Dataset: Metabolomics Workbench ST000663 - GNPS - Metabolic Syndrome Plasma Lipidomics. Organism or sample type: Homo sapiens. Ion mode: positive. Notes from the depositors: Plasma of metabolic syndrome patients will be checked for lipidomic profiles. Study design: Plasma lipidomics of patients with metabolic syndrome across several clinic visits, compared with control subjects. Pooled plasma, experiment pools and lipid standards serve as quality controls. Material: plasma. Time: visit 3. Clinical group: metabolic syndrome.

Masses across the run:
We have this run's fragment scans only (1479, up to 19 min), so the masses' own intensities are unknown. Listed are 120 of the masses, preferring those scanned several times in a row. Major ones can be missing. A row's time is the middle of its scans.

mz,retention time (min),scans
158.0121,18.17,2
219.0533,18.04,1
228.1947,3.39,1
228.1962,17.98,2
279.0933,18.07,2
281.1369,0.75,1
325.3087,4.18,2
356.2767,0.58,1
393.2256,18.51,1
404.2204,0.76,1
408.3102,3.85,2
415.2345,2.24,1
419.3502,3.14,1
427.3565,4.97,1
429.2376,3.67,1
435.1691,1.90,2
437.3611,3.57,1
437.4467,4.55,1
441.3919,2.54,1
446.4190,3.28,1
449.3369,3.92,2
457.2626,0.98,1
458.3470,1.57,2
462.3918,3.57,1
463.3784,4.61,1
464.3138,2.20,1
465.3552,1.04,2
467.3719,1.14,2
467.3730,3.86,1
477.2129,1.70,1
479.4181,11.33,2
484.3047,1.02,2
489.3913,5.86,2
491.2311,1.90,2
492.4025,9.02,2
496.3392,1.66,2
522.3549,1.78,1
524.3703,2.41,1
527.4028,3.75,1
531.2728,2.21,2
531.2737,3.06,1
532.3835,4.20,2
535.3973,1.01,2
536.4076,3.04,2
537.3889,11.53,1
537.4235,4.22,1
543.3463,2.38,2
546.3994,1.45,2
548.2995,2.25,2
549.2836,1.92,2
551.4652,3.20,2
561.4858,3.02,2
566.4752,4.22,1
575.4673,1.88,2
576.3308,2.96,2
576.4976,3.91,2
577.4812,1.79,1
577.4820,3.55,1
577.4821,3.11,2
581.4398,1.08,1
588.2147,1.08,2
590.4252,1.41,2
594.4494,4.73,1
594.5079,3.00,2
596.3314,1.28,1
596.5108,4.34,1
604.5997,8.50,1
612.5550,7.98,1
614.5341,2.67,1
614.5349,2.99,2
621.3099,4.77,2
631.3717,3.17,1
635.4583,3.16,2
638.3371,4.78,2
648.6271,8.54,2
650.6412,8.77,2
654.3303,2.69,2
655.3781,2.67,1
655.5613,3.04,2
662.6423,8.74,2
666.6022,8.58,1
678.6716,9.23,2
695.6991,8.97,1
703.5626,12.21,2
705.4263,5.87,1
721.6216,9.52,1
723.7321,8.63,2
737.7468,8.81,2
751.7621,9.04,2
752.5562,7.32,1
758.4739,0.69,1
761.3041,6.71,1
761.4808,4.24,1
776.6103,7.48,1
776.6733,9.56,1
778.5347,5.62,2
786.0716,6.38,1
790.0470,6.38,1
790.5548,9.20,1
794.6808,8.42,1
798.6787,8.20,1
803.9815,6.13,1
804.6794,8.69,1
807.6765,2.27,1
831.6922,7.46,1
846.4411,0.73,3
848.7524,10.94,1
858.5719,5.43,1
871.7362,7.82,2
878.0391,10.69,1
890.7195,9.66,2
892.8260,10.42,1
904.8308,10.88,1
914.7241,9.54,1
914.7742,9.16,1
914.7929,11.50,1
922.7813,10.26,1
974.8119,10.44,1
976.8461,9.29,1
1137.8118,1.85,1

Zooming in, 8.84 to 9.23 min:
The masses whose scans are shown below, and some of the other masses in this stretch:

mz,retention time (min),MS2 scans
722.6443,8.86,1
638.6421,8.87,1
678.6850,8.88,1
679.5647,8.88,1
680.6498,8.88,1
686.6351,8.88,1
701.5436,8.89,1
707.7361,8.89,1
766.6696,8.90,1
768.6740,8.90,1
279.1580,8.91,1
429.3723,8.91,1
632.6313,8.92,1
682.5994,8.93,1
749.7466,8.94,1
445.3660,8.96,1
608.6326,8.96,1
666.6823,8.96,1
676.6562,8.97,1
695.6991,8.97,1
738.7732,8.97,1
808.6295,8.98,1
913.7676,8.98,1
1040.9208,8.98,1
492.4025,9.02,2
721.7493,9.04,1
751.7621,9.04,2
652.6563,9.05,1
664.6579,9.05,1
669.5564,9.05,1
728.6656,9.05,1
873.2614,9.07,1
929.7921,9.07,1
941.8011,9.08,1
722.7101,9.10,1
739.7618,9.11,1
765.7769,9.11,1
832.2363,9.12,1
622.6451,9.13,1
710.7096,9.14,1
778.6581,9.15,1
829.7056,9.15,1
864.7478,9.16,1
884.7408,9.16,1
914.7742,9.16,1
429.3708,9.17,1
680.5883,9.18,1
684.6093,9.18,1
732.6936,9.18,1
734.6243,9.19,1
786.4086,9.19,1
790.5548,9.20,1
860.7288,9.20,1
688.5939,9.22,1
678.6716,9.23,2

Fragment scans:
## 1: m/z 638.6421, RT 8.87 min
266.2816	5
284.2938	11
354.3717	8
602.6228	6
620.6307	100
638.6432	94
Neutral losses: H2O to 620.6307. Peaks explained: 620.6307 C41H82NO2+, 354.3717 C23H48NO+, 284.2938 C18H38NO+. Probably Cer 41:0;O2, C41H83NO3, as [M+H]+. (p = 0.82)

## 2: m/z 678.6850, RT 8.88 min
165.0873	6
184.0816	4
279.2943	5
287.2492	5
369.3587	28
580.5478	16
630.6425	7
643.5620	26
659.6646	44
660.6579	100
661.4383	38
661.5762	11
Likely inorganic or metal-containing ion. A better scan would help confirm this. (p = 0.78)

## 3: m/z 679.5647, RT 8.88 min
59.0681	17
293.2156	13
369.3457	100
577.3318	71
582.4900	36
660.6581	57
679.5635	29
Tentative composition C45H75O4+. A better scan would help confirm this.

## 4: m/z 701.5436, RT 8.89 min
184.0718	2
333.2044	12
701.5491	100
Likely formula C45H74O4 ([M+Na]+, ion C45H74NaO4+). (p = 0.80) Class: Steroids and steroid derivatives.

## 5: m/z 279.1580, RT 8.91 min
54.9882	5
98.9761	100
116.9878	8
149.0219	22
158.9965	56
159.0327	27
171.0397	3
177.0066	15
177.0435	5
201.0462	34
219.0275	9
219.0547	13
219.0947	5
Likely calcium adduct ion: CaC10H27N2O4+. (p = 0.73)

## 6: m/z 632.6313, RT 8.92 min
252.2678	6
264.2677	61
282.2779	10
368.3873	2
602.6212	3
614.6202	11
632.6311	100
Assigned product ions: 614.6202 C42H80NO+, 602.6212 C41H80NO+, 282.2779 C18H36NO+, 264.2677 C18H34N+, 252.2678 C17H34N+. The ion is C42H82NO2+. (p = 1.00) Class: Sphingolipids.

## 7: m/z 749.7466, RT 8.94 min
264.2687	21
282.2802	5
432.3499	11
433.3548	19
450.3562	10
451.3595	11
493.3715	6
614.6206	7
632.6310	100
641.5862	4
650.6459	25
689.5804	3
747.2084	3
Tentative formulas, best first: C48H97N2O3+ 0.36. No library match.

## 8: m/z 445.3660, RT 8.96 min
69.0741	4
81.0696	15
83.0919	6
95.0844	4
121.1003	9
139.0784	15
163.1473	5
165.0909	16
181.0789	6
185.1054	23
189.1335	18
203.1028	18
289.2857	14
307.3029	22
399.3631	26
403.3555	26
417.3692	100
Neutral losses: C2H2O to 403.3555, CH2O2 to 399.3631. By mass alone: 81.0696 C6H9+. No formula scored well. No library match.

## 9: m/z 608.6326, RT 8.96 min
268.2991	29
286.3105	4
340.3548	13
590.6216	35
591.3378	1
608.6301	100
Fragment formulas: 590.6216 C40H80NO+, 340.3548 C22H46NO+, 286.3105 C18H40NO+, 268.2991 C18H38N+. Likely formula C40H81NO2 ([M+H]+, ion C40H82NO2+). (p = 1.00) Class: Fatty Acyls.

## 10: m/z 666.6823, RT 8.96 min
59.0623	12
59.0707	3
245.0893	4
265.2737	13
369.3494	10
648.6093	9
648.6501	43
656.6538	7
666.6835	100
Likely inorganic or metal-containing ion. A better scan would help confirm this. (p = 0.77)

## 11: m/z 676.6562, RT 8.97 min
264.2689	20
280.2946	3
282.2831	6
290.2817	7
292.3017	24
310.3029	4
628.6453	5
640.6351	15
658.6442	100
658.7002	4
Neutral losses: 2 H2O to 640.6351. The ion is C44H86NO3+. A better scan would help confirm this.

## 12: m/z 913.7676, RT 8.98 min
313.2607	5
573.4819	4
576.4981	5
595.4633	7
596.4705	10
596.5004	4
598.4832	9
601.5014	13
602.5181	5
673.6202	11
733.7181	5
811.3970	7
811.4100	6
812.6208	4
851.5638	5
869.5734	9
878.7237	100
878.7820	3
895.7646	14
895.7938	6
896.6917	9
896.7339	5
Tentative composition C57H102NO7+. The selected precursor is its M+1 isotope peak. (p = 0.80)

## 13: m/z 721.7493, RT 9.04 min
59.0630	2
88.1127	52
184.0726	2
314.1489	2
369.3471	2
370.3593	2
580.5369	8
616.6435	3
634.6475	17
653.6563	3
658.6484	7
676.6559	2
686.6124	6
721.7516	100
By mass alone: 88.1127 C5H14N+. Tentative formulas, best first: C47H97N2O2+ 0.13. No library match.

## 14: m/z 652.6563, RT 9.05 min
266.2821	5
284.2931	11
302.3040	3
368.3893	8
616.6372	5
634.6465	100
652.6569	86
The precursor loses H2O (water) to 634.6465, H4O2 (two waters) to 616.6372. [M+H]+ of Cer 42:0;O2, C42H85NO3; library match, given at the level the spectrum supports. Only the total of carbons and double bonds is known. Class: ceramide.

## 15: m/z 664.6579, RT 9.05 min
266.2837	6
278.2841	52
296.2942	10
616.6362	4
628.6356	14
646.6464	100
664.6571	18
Peaks explained: 646.6464 C43H84NO2+, 628.6356 C43H82NO+, 296.2942 C19H38NO+, 278.2841 C19H36N+, 266.2837 C18H36N+. Likely formula C43H85NO3 ([M+H]+, ion C43H86NO3+). (p = 0.99) Class: Sphingolipids.

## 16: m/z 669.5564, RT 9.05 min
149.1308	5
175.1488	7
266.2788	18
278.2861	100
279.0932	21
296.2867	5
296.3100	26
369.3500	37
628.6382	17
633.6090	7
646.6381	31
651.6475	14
Tentative composition C45H74NaO2+. This ion alone may not settle the call.

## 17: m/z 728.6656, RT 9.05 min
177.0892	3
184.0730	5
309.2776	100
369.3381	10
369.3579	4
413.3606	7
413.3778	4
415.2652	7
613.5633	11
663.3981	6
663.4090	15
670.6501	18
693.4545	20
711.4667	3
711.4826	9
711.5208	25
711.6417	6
Tentative formulas, best first: C46H86N3O3+ 0.19. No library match.

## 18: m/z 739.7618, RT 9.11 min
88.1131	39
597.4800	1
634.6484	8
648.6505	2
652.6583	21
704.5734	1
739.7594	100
By mass alone: 88.1131 C5H14N+. Tentative formulas, best first: C47H99N2O3+ 0.25. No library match.

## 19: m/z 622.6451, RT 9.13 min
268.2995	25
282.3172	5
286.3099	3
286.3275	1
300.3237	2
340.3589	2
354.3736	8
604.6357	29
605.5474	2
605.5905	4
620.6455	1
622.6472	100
Assigned ions: 604.6357 C41H82NO+, 354.3736 C23H48NO+, 340.3589 C22H46NO+, 286.3099 C18H40NO+, 282.3172 C19H40N+, 268.2995 C18H38N+. Likely formula C41H83NO2 ([M+H]+, ion C41H84NO2+). (p = 0.97). Class: Fatty Acyls.
Candidates for C41H83NO2 [M+H]+, with the chance of each:
  CCCCCCCCCCCCCCCCCCCCCCC(=O)NC(C)C(O)CCCCCCCCCCCCCCC (in silico), p=19%
  not listed, p=81%

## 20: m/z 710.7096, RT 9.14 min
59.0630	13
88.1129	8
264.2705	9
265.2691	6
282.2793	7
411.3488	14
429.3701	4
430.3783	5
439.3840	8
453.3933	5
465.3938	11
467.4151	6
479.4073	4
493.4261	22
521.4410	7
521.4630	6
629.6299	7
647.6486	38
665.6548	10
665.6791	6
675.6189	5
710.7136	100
Neutral losses: C2H7N to 665.6548. By mass alone: 88.1129 C5H14N+. No formula scored well. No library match.

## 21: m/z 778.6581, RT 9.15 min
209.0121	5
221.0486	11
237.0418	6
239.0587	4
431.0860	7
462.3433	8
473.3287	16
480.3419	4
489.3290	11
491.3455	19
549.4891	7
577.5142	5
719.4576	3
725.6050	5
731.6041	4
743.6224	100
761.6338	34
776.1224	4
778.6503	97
Neutral losses: NH3 to 761.6338, H2O + NH3 to 743.6224. No formula scored well. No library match.

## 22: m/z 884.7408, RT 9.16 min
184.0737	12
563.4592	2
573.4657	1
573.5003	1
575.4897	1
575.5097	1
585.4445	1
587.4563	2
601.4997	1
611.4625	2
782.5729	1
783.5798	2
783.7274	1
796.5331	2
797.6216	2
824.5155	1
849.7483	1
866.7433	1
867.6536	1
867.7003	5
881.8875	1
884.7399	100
Assigned ions: 783.7274 C52H95O4+, 184.0737 C5H15NO4P+. Lipid: PC O-44:2 (C52H102NO7P, [M+H]+). Sum composition; the individual chains are not resolved.

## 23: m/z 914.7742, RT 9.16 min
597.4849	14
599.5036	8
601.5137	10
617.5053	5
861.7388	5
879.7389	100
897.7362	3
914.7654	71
Neutral losses: H2O + NH3 to 879.7389. No formula scored well. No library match. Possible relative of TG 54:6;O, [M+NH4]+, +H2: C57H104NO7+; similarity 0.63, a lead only.

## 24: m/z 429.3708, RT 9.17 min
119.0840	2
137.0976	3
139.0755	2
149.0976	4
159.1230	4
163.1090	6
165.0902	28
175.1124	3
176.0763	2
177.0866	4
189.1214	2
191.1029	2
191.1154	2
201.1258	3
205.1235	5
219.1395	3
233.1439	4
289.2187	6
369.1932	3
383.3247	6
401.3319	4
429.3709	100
Fragment formulas: 205.1235 C13H17O2+, 201.1258 C14H17O+, 175.1124 C12H15O+, 165.0902 C10H13O2+, 139.0755 C8H11O2+. The ion is C29H49O2+.

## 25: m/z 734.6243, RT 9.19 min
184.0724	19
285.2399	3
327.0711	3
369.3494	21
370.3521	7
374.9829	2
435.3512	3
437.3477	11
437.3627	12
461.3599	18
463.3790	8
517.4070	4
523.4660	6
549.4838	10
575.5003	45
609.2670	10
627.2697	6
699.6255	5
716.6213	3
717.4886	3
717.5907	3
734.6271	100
Assigned product ions: 575.5003 C37H67O4+, 461.3599 C29H49O4+, 369.3494 C27H45+. Precursor ion composition C45H84NO6+; no structure assigned.

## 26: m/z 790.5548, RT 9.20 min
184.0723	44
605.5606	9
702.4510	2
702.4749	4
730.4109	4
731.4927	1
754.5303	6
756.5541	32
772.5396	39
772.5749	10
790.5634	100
Assigned ions: 702.4749 C37H69NO9P+, 605.5606 C36H78O4P+, 184.0723 C5H15NO4P+. Tentative composition C42H81NO10P+.

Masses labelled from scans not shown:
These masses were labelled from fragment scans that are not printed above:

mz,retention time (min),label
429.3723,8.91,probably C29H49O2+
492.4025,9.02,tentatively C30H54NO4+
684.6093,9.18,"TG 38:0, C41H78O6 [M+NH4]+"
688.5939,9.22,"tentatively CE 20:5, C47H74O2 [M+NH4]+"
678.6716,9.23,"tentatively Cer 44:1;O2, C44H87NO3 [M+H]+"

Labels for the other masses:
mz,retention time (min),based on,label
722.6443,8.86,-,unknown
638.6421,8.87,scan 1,"likely Cer 41:0;O2, C41H83NO3 [M+H]+"
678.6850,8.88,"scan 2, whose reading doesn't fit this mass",unknown
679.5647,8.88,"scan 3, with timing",probably [M+H]+ of the molecule that gives 701.5436 (C45H74O4)
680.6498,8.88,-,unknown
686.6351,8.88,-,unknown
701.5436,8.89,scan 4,probably C45H74O4 [M+Na]+
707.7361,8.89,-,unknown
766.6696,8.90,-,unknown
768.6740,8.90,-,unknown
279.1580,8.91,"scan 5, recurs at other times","probably a calcium adduct ion (perhaps background, or a peak's tail)"
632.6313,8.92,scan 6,C42H82NO2+
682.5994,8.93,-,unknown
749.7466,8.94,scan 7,unknown
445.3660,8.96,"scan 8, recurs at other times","unknown (perhaps background, or a peak's tail)"
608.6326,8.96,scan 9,probably C40H81NO2 [M+H]+
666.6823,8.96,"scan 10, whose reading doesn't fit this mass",unknown
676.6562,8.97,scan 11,probably C44H86NO3+
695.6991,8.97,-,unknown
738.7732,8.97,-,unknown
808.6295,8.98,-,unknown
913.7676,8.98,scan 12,perhaps an isotope peak of C57H102NO7+
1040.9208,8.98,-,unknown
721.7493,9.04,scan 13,unknown
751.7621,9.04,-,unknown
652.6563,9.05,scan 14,"putatively Cer 42:0;O2, C42H85NO3 [M+H]+"
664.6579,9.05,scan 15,probably C43H85NO3 [M+H]+
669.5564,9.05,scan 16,tentatively C45H74NaO2+
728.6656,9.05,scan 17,unknown
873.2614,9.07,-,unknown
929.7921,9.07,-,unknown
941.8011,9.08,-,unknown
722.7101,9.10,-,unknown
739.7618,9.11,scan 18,unknown
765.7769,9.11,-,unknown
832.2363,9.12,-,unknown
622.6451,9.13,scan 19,probably C41H83NO2 [M+H]+
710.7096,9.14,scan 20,unknown
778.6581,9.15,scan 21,unknown
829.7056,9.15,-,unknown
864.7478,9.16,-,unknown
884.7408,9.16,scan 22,"PC O-44:2, C52H102NO7P [M+H]+"
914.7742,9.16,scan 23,unknown
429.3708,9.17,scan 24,probably C29H49O2+
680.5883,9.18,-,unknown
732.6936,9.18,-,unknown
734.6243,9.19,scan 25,C45H84NO6+
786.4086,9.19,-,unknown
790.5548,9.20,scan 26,tentatively C42H81NO10P+
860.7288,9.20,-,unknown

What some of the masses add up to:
- At 8.89 min, 2 masses probably come from one molecule, C45H74O4: 701.5436 [M+Na]+ and 679.5647 [M+H]+.